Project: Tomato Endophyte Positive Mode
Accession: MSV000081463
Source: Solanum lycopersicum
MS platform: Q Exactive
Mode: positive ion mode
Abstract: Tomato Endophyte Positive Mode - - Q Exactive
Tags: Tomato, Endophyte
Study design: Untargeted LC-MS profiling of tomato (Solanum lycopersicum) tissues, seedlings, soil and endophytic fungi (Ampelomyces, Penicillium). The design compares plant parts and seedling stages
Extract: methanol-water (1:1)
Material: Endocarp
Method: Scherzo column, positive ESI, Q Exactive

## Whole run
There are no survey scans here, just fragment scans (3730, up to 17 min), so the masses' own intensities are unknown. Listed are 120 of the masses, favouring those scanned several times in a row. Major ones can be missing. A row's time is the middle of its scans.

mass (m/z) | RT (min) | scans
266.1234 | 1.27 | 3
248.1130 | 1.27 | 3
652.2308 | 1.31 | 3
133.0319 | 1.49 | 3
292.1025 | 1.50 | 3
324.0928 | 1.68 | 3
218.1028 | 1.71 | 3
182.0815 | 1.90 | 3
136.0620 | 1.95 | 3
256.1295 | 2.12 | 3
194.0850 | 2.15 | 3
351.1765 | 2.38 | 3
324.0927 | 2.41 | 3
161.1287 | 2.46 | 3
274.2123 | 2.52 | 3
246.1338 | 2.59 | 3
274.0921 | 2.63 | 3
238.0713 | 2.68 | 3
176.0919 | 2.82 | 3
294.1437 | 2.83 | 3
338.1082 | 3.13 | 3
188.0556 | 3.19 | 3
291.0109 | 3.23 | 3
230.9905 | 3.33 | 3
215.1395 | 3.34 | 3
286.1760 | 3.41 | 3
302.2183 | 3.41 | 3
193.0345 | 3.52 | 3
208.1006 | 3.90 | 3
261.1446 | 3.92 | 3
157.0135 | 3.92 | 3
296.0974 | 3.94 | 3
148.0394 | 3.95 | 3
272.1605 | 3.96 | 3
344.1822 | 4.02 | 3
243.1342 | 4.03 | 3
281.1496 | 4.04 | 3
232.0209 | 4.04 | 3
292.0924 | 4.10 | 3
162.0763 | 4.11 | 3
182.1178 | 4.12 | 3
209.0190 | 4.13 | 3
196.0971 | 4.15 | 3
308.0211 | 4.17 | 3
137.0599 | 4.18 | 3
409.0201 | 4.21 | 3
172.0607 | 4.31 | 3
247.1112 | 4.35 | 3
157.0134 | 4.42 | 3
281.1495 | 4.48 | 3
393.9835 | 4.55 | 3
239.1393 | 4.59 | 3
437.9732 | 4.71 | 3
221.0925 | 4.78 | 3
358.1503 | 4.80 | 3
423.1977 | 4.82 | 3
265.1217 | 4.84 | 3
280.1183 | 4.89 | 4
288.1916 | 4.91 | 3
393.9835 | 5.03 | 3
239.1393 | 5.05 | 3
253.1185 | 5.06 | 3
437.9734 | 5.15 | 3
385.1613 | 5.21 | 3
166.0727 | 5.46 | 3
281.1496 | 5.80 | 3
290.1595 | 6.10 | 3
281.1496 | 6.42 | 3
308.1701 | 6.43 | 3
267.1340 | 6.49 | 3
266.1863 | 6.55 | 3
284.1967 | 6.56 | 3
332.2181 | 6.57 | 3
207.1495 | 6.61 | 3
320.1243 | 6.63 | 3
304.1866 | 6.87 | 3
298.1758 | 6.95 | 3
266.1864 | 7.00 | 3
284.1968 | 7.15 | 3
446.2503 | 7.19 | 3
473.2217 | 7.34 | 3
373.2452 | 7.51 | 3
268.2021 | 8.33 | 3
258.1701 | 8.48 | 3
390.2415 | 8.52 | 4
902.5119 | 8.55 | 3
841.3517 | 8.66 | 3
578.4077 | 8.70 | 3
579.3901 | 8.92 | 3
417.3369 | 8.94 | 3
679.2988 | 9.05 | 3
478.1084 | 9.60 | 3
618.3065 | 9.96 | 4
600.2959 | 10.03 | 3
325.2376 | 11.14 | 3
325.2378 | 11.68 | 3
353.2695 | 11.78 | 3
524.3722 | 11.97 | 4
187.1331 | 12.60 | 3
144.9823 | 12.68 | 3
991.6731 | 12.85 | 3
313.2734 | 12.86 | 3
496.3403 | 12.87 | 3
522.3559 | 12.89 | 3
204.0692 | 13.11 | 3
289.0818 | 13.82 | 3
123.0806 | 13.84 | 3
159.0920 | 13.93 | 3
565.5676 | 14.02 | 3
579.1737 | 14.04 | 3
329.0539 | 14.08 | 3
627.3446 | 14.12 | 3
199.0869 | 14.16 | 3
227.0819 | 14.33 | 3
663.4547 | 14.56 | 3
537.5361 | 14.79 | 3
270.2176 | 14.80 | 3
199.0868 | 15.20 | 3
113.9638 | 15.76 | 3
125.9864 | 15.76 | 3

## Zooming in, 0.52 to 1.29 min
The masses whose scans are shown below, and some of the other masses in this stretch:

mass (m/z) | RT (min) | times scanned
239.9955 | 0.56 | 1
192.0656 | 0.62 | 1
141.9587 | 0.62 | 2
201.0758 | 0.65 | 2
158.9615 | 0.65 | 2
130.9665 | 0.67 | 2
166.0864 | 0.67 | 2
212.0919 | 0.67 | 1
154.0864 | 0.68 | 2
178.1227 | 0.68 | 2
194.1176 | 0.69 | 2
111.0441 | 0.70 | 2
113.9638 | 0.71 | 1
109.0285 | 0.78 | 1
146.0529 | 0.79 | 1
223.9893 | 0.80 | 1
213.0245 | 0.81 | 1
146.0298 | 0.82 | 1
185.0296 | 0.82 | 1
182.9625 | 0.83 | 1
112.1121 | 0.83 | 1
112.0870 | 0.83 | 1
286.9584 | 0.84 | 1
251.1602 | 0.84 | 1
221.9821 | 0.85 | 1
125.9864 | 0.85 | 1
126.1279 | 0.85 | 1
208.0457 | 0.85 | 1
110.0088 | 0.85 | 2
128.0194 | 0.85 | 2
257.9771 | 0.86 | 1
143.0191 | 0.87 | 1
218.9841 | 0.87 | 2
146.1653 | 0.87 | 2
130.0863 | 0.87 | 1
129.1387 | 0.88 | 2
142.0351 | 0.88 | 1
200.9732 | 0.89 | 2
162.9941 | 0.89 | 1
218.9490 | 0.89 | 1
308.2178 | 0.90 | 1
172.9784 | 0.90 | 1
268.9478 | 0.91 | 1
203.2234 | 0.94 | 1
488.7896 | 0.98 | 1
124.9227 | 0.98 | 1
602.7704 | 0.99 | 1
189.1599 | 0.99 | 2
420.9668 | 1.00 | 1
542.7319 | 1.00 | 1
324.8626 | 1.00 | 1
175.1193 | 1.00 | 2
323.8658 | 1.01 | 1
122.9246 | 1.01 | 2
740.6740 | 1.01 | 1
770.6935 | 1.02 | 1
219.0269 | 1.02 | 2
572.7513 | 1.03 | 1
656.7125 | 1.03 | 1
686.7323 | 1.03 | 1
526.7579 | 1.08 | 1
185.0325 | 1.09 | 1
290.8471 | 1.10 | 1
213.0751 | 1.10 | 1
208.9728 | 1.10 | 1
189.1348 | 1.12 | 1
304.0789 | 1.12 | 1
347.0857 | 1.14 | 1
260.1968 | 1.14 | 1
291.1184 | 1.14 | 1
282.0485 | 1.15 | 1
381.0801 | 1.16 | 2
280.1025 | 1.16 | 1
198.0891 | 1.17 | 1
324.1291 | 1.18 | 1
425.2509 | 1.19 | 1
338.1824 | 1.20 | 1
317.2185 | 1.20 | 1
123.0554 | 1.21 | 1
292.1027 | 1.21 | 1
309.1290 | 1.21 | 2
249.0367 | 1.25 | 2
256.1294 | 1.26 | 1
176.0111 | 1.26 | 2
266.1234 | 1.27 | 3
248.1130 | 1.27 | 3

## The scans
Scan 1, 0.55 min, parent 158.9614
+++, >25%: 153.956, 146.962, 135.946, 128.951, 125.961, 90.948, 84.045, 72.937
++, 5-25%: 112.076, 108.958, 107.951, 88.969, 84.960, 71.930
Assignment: Reads as salt cluster ion.

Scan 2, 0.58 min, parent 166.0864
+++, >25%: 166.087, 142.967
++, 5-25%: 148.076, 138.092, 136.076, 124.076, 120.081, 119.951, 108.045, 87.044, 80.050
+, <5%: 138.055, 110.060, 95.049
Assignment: Ion formula C9H12NO2+; adduct and structure open.
Assigned peaks: 80.050 C5H6N+ (loss of C4H6O2); 87.044 C4H7O2+ (loss of C5H5N); 95.049 C6H7O+ (loss of C3H5NO); 108.045 C6H6NO+ (loss of C3H6O); 110.060 C6H8NO+ (loss of C3H4O); 120.081 C8H10N+ (loss of CH2O2); 124.076 C7H10NO+ (loss of C2H2O); 136.076 C8H10NO+ (loss of CH2O); 138.055 C7H8NO2+ (loss of C2H4); 138.092 C8H12NO+ (loss of CO); 148.076 C9H10NO+ (loss of H2O); 166.087 C9H12NO2+ (precursor)

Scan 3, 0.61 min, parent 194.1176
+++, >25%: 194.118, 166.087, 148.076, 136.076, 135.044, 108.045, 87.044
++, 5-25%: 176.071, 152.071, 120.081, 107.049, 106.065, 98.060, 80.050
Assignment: Likely formula C11H15NO2 ([M+H]+, ion C11H16NO2+).
Assigned peaks: 80.050 C5H6N+; 87.044 C4H7O2+; 98.060 C5H8NO+ (loss of C6H8O); 106.065 C7H8N+ (loss of C4H8O2); 107.049 C7H7O+ (loss of C4H9NO); 108.045 C6H6NO+ (loss of C5H10O); 120.081 C8H10N+ (loss of C3H6O2); 135.044 C8H7O2+ (loss of C3H9N); 136.076 C8H10NO+ (loss of C3H6O); 148.076 C9H10NO+ (loss of C2H6O); 152.071 C8H10NO2+ (loss of C3H6); 166.087 C9H12NO2+ (loss of C2H4); 194.118 C11H16NO2+ (precursor)
Ranked candidates: isoproterenol, CC(C)NCC(O)c1ccc(O)c(O)c1 as [M+H-H2O]+ 5%; 2-phenyl-2-(propylamino)acetic acid, CCCNC(C(=O)O)c1ccccc1 as [M+H]+ 5%; 2-phenyl-2-(propan-2-ylamino)acetic acid, CC(C)NC(C(=O)O)c1ccccc1 as [M+H]+ 3%; other 87%

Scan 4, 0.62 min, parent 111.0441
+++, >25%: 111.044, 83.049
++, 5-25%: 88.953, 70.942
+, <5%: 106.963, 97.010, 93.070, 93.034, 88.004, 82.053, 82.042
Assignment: Likely formula C6H6O2 ([M+H]+, ion C6H7O2+).
Assigned peaks: 83.049 C5H7O+ (loss of CO); 93.034 C6H5O+ (loss of H2O); 111.044 C6H7O2+ (precursor)
Ranked candidates for C6H6O2 [M+H]+: Hydroquinone, Oc1ccc(O)cc1 9%; Resorcinol, Oc1cccc(O)c1 6%; Catechol, Oc1ccccc1O 6%; 5-Methylfurfural, Cc1ccc(C=O)o1 4%; other 75%

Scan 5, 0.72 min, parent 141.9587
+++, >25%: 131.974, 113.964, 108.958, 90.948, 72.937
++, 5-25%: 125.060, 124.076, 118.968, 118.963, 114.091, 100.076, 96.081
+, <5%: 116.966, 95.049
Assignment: Reads as inorganic or metal-containing ion.

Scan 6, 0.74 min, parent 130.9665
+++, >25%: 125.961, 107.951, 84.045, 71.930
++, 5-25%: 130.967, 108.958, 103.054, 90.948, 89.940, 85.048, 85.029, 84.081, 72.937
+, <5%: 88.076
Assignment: Reads as inorganic or metal-containing ion.

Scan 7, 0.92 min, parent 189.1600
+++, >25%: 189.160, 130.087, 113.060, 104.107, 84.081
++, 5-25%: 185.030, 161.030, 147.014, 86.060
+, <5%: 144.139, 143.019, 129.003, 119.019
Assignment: Ion formula C9H21N2O2+; adduct and structure open. Class: Carboxylic acids and derivatives. This scan alone may not settle the call.
Assigned peaks: 84.081 C5H10N+; 86.060 C4H8NO+; 104.107 C5H14NO+ (loss of C4H7NO); 130.087 C6H12NO2+ (loss of C3H9N); 189.160 C9H21N2O2+ (precursor)

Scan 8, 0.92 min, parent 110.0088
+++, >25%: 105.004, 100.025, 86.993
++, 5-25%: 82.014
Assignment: Probably not a sample metabolite as such: magnesium adduct ion, MgC3H4NO2+.

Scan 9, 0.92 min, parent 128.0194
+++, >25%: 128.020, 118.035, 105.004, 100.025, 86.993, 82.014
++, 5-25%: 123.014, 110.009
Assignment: Probably not a sample metabolite as such: magnesium adduct ion, MgC3H6NO3+.

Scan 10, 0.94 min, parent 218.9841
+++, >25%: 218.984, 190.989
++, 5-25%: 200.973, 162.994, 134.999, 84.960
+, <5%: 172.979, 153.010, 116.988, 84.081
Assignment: Probably not a sample metabolite as such: calcium adduct ion, CaC8H5NO4+.

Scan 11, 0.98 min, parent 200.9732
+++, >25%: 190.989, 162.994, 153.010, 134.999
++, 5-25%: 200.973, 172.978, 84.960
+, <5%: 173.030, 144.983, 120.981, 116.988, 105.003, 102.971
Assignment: Probably not a sample metabolite as such: calcium adduct ion, CaC8H3NO3+.

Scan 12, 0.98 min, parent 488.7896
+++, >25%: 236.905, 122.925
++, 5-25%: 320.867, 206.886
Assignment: Reads as inorganic or metal-containing ion.

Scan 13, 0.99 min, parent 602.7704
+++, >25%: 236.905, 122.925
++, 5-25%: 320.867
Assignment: Reads as inorganic or metal-containing ion.

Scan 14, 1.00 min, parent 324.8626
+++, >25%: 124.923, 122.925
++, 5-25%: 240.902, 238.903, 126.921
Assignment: Reads as inorganic or metal-containing ion.

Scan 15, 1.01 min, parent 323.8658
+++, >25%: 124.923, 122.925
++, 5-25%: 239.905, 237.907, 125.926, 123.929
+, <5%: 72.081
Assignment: Reads as inorganic or metal-containing ion.

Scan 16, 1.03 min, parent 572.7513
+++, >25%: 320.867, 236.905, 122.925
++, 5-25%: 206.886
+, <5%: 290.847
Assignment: Reads as inorganic or metal-containing ion.

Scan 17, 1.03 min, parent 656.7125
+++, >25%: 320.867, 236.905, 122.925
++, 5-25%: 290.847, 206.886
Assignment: Reads as inorganic or metal-containing ion.

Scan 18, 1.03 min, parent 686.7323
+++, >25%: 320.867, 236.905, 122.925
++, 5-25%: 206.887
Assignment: Reads as inorganic or metal-containing ion.

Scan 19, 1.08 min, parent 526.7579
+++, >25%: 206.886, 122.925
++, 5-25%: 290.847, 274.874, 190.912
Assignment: Reads as inorganic or metal-containing ion.

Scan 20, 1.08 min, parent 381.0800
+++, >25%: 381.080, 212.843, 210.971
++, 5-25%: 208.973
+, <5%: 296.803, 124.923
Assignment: Reads as inorganic or metal-containing ion.

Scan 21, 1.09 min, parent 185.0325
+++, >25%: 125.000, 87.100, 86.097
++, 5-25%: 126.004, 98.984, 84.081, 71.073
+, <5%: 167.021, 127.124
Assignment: Best ion formula, uncertain: C5H10KN2O3+. This ion alone may not settle the call.

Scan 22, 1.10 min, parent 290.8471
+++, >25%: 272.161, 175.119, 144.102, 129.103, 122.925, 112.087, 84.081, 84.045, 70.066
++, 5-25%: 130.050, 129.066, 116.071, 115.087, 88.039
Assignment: Fragments with one fitting formula: 88.039 C3H6NO2+, 84.081 C5H10N+, 84.045 C4H6NO+, 70.066 C4H8N+. Commonly read as 84.081 (lysine or pipecolate immonium), 84.045 (glutamate or glutamine fragment), 70.066 (proline immonium), though other structures fit. Formula: undetermined. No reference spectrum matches.

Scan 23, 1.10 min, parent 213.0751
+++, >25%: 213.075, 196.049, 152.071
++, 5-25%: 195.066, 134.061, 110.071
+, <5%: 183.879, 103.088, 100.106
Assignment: Likely formula C9H10N4O ([M+Na]+, ion C9H10N4NaO+). This scan alone may not settle the call.
Assigned peaks: 110.071 C5H8N3+; 134.061 C8H8NO+ (loss of CH2N3Na); 196.049 C9H7N3NaO+ (loss of NH3); 213.075 C9H10N4NaO+ (precursor)

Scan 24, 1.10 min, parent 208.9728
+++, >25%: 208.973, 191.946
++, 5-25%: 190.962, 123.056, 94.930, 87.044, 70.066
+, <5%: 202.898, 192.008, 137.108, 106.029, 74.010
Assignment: Reads as inorganic or metal-containing ion. This scan alone may not settle the call.

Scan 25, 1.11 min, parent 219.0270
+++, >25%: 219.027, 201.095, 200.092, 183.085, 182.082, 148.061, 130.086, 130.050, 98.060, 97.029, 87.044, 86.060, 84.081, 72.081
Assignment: Fragments with one fitting formula: 130.050 C5H8NO3+, 97.029 C5H5O2+, 86.060 C4H8NO+. Formula: undetermined. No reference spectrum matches.

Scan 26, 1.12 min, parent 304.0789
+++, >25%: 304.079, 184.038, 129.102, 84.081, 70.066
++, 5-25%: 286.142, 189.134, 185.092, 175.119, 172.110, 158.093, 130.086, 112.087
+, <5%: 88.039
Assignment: Likely formula C10H19NO7 ([M+K]+, ion C10H19KNO7+). This ion alone may not settle the call.
Assigned peaks: 70.066 C4H8N+; 84.081 C5H10N+; 88.039 C3H6NO2+; 130.086 C6H12NO2+; 184.038 C6H11KNO3+; 304.079 C10H19KNO7+ (precursor)

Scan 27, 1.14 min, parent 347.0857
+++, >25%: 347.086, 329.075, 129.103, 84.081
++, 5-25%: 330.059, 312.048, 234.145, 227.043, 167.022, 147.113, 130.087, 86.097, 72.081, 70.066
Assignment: [M+K]+ of C11H20N2O8; a weak lead is NC(=O)CCC(NCC(=O)C(O)C(O)C(O)CO)C(=O)O or something close to it. Class: Carboxylic acids and derivatives. This ion alone may not settle the call.
Assigned peaks: 70.066 C4H8N+; 72.081 C4H10N+; 84.081 C5H10N+; 86.097 C5H12N+; 129.103 C6H13N2O+; 130.087 C6H12NO2+; 147.113 C6H15N2O2+; 167.022 C5H8KN2O2+; 227.043 C7H12KN2O4+; 312.048 C11H15KNO7+ (loss of H2O + NH3); 329.075 C11H18KN2O7+ (loss of H2O); 330.059 C11H17KNO8+ (loss of NH3); 347.086 C11H20KN2O8+ (precursor)

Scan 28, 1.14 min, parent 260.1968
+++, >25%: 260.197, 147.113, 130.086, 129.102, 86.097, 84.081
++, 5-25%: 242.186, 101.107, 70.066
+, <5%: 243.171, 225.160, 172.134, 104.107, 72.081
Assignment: Likely formula C12H25N3O3 ([M+H]+, ion C12H26N3O3+). Class: Carboxylic acids and derivatives.
Assigned peaks: 70.066 C4H8N+; 84.081 C5H10N+; 86.097 C5H12N+; 101.107 C5H13N2+; 129.102 C6H13N2O+; 130.086 C6H12NO2+; 147.113 C6H15N2O2+; 172.134 C9H18NO2+ (loss of C3H8N2O); 242.186 C12H24N3O2+ (loss of H2O); 260.197 C12H26N3O3+ (precursor)
Ranked candidates for C12H25N3O3 [M+H]+: isoleucyl-lysine, CCC(C)C(N)C(=O)NC(CCCCN)C(=O)O 20%; leucyllysine, CC(C)CC(N)C(=O)NC(CCCCN)C(=O)O 12%; other 68%

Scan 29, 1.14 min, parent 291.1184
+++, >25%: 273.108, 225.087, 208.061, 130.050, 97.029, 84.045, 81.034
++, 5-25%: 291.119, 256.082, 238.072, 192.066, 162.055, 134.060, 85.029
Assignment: Likely formula C11H18N2O7 ([M+H]+, ion C11H19N2O7+). Class: Carboxylic acids and derivatives.
Assigned peaks: 81.034 C5H5O+; 84.045 C4H6NO+; 85.029 C4H5O2+; 97.029 C5H5O2+; 130.050 C5H8NO3+; 134.060 C8H8NO+; 162.055 C9H8NO2+; 192.066 C10H10NO3+; 208.061 C10H10NO4+; 225.087 C10H13N2O4+; 238.072 C11H12NO5+ (loss of 2 H2O + NH3); 256.082 C11H14NO6+ (loss of H2O + NH3); 273.108 C11H17N2O6+ (loss of H2O); 291.119 C11H19N2O7+ (precursor)
Ranked candidates: Chrysopine, NC(=O)CCC1NCC2(OCC(O)C(O)C2O)OC1=O as [M+H]+ 25%; NC(=O)CCC(NCC(=O)C(O)C(O)C(O)CO)C(=O)O as [M+H-H2O]+ 21%; other 54%

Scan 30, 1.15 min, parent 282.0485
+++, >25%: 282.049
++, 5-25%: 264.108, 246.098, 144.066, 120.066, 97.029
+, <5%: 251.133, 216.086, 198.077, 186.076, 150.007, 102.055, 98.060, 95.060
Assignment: Losses from the precursor: C5H8O4 to 150.007. Fragments with one fitting formula: 144.066 C6H10NO3+, 120.066 C4H10NO3+, 102.055 C4H8NO2+, 98.060 C5H8NO+, 97.029 C5H5O2+, 95.060 C5H7N2+. Formula: undetermined. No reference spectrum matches.

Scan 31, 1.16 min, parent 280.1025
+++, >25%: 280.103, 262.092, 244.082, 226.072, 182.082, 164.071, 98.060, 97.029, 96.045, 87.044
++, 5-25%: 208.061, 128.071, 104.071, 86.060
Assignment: Likely formula C10H17NO8 ([M+H]+, ion C10H18NO8+).
Assigned peaks: 86.060 C4H8NO+; 87.044 C4H7O2+; 96.045 C5H6NO+; 97.029 C5H5O2+; 98.060 C5H8NO+; 104.071 C4H10NO2+; 128.071 C6H10NO2+; 164.071 C9H10NO2+; 182.082 C9H12NO3+; 208.061 C10H10NO4+; 226.072 C10H12NO5+ (loss of 3 H2O); 244.082 C10H14NO6+ (loss of 2 H2O); 262.092 C10H16NO7+ (loss of H2O); 280.103 C10H18NO8+ (precursor)
Ranked candidates for C10H17NO8 [M+H]+: O=C(O)CCCNC(=O)C1OC(O)C(O)C(O)C1O (in silico) 12%; other 88%

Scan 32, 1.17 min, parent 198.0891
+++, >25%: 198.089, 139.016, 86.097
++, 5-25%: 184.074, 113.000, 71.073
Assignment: Ion formula C6H17NO4P+; adduct and structure open.
Assigned peaks: 86.097 C5H12N+; 113.000 CH6O4P+ (loss of C5H11N); 139.016 C3H8O4P+ (loss of C3H9N); 184.074 C5H15NO4P+ (loss of CH2); 198.089 C6H17NO4P+ (precursor)

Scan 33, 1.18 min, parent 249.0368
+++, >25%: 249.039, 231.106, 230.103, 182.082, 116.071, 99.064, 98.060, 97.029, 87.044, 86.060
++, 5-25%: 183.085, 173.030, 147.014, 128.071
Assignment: Fragments with one fitting formula: 116.071 C5H10NO2+, 98.060 C5H8NO+, 97.029 C5H5O2+, 87.044 C4H7O2+, 86.060 C4H8NO+. Tentative formulas, best first: C8H13N2O3S2+, score 0.08. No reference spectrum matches.

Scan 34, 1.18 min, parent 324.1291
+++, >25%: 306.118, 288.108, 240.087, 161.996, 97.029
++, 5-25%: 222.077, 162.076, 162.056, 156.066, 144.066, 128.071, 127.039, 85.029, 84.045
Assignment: Likely formula C12H21NO9 ([M+H]+, ion C12H22NO9+).
Assigned peaks: 84.045 C4H6NO+; 85.029 C4H5O2+; 97.029 C5H5O2+; 127.039 C6H7O3+; 128.071 C6H10NO2+; 144.066 C6H10NO3+; 156.066 C7H10NO3+; 162.056 C9H8NO2+; 162.076 C6H12NO4+; 222.077 C11H12NO4+; 240.087 C11H14NO5+; 288.108 C12H18NO7+ (loss of 2 H2O); 306.118 C12H20NO8+ (loss of H2O)

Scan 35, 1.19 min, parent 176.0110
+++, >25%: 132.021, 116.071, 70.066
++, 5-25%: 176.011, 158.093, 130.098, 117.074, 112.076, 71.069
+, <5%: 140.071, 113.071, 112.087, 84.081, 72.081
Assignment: Losses from the precursor: CO2 to 132.021. Formula: undetermined. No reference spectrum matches.

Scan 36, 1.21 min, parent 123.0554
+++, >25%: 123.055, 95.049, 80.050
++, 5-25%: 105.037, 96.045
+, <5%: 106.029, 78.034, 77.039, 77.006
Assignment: C6H6N2O, seen as [M+H]+; assigned to Nicotinamide, NC(=O)c1cccnc1.

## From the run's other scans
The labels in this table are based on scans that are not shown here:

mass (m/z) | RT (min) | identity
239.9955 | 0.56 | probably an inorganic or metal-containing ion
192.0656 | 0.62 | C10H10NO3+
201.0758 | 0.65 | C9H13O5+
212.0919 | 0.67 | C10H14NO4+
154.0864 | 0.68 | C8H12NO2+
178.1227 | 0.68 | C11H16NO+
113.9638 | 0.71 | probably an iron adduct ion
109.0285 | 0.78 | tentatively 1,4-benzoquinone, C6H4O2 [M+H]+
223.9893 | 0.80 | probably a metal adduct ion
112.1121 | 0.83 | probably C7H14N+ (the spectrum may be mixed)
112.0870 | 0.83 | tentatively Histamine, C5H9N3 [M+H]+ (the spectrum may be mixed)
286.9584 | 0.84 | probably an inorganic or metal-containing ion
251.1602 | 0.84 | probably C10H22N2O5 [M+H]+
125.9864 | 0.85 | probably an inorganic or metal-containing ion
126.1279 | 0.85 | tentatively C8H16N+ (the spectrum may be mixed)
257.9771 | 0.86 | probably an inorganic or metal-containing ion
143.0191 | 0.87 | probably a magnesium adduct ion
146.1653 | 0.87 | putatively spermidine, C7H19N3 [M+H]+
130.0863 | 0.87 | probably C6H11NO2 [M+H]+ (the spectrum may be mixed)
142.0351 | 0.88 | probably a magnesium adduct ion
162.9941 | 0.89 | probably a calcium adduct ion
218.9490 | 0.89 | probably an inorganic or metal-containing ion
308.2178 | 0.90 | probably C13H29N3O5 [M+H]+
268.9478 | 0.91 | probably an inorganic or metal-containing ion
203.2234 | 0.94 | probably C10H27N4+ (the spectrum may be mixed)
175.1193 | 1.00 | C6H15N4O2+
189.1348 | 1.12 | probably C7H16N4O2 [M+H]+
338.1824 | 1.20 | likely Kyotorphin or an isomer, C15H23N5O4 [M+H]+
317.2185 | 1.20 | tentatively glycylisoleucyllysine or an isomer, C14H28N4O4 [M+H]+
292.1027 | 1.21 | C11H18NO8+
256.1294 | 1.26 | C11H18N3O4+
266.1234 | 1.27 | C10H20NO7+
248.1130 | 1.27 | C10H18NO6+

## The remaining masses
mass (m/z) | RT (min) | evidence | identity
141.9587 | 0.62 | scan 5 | probably an inorganic or metal-containing ion
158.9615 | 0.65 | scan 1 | probably a salt cluster ion
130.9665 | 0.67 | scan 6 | probably an inorganic or metal-containing ion
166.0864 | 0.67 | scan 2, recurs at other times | C9H12NO2+ (perhaps background, or a peak's tail)
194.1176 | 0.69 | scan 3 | probably C11H15NO2 [M+H]+
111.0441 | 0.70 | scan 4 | probably C6H6O2 [M+H]+
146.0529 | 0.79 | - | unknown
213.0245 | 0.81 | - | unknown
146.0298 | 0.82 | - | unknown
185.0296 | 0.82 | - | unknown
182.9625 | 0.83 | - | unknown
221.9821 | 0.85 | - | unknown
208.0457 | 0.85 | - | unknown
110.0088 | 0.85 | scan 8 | probably a magnesium adduct ion
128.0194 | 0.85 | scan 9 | probably a magnesium adduct ion
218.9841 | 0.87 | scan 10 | probably a calcium adduct ion
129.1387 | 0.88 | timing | probably [M+H-NH3]+ of the molecule that gives 146.1653 (putatively spermidine)
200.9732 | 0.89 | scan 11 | probably a calcium adduct ion
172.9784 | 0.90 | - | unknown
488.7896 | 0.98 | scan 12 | probably an inorganic or metal-containing ion
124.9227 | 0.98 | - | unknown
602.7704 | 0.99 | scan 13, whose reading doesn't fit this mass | unknown
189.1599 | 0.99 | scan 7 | probably C9H21N2O2+
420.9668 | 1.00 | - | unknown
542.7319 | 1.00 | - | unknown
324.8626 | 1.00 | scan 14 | probably an inorganic or metal-containing ion
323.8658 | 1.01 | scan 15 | probably an inorganic or metal-containing ion
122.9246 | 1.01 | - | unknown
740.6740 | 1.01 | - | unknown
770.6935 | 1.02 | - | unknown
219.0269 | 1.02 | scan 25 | unknown
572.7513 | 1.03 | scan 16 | probably an inorganic or metal-containing ion
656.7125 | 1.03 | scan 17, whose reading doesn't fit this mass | unknown
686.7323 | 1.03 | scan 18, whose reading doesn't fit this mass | unknown
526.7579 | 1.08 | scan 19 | probably an inorganic or metal-containing ion
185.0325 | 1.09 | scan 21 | tentatively C5H10KN2O3+
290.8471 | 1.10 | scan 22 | unknown
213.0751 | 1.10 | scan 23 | probably C9H10N4O [M+Na]+
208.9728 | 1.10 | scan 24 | probably an inorganic or metal-containing ion
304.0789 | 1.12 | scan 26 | probably C10H19NO7 [M+K]+
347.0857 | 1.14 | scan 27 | tentatively NC(=O)CCC(NCC(=O)C(O)C(O)C(O)CO)C(=O)O or an isomer, C11H20N2O8 [M+K]+
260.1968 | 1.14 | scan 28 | probably C12H25N3O3 [M+H]+
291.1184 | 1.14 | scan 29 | probably C11H18N2O7 [M+H]+
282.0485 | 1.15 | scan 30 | unknown
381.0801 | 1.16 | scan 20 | probably an inorganic or metal-containing ion
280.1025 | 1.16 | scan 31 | probably C10H17NO8 [M+H]+
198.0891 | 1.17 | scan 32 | C6H17NO4P+
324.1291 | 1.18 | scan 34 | probably C12H21NO9 [M+H]+
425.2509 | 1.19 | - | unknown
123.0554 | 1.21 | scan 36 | likely Nicotinamide, C6H6N2O [M+H]+
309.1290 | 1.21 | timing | probably [M+H]+ of the molecule that gives 347.0857 (tentatively NC(=O)CCC(NCC(=O)C(O)C(O)C(O)CO)C(=O)O or an isomer)
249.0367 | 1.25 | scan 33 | unknown
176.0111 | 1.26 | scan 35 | unknown

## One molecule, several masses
- At 0.87 min, 2 masses probably come from one molecule, putatively spermidine (C7H19N3): 146.1653 [M+H]+ and 129.1387 [M+H-NH3]+.
- At 1.14 min, 2 masses probably come from one molecule, tentatively NC(=O)CCC(NCC(=O)C(O)C(O)C(O)CO)C(=O)O or an isomer (C11H20N2O8): 347.0857 [M+K]+ and 309.1290 [M+H]+.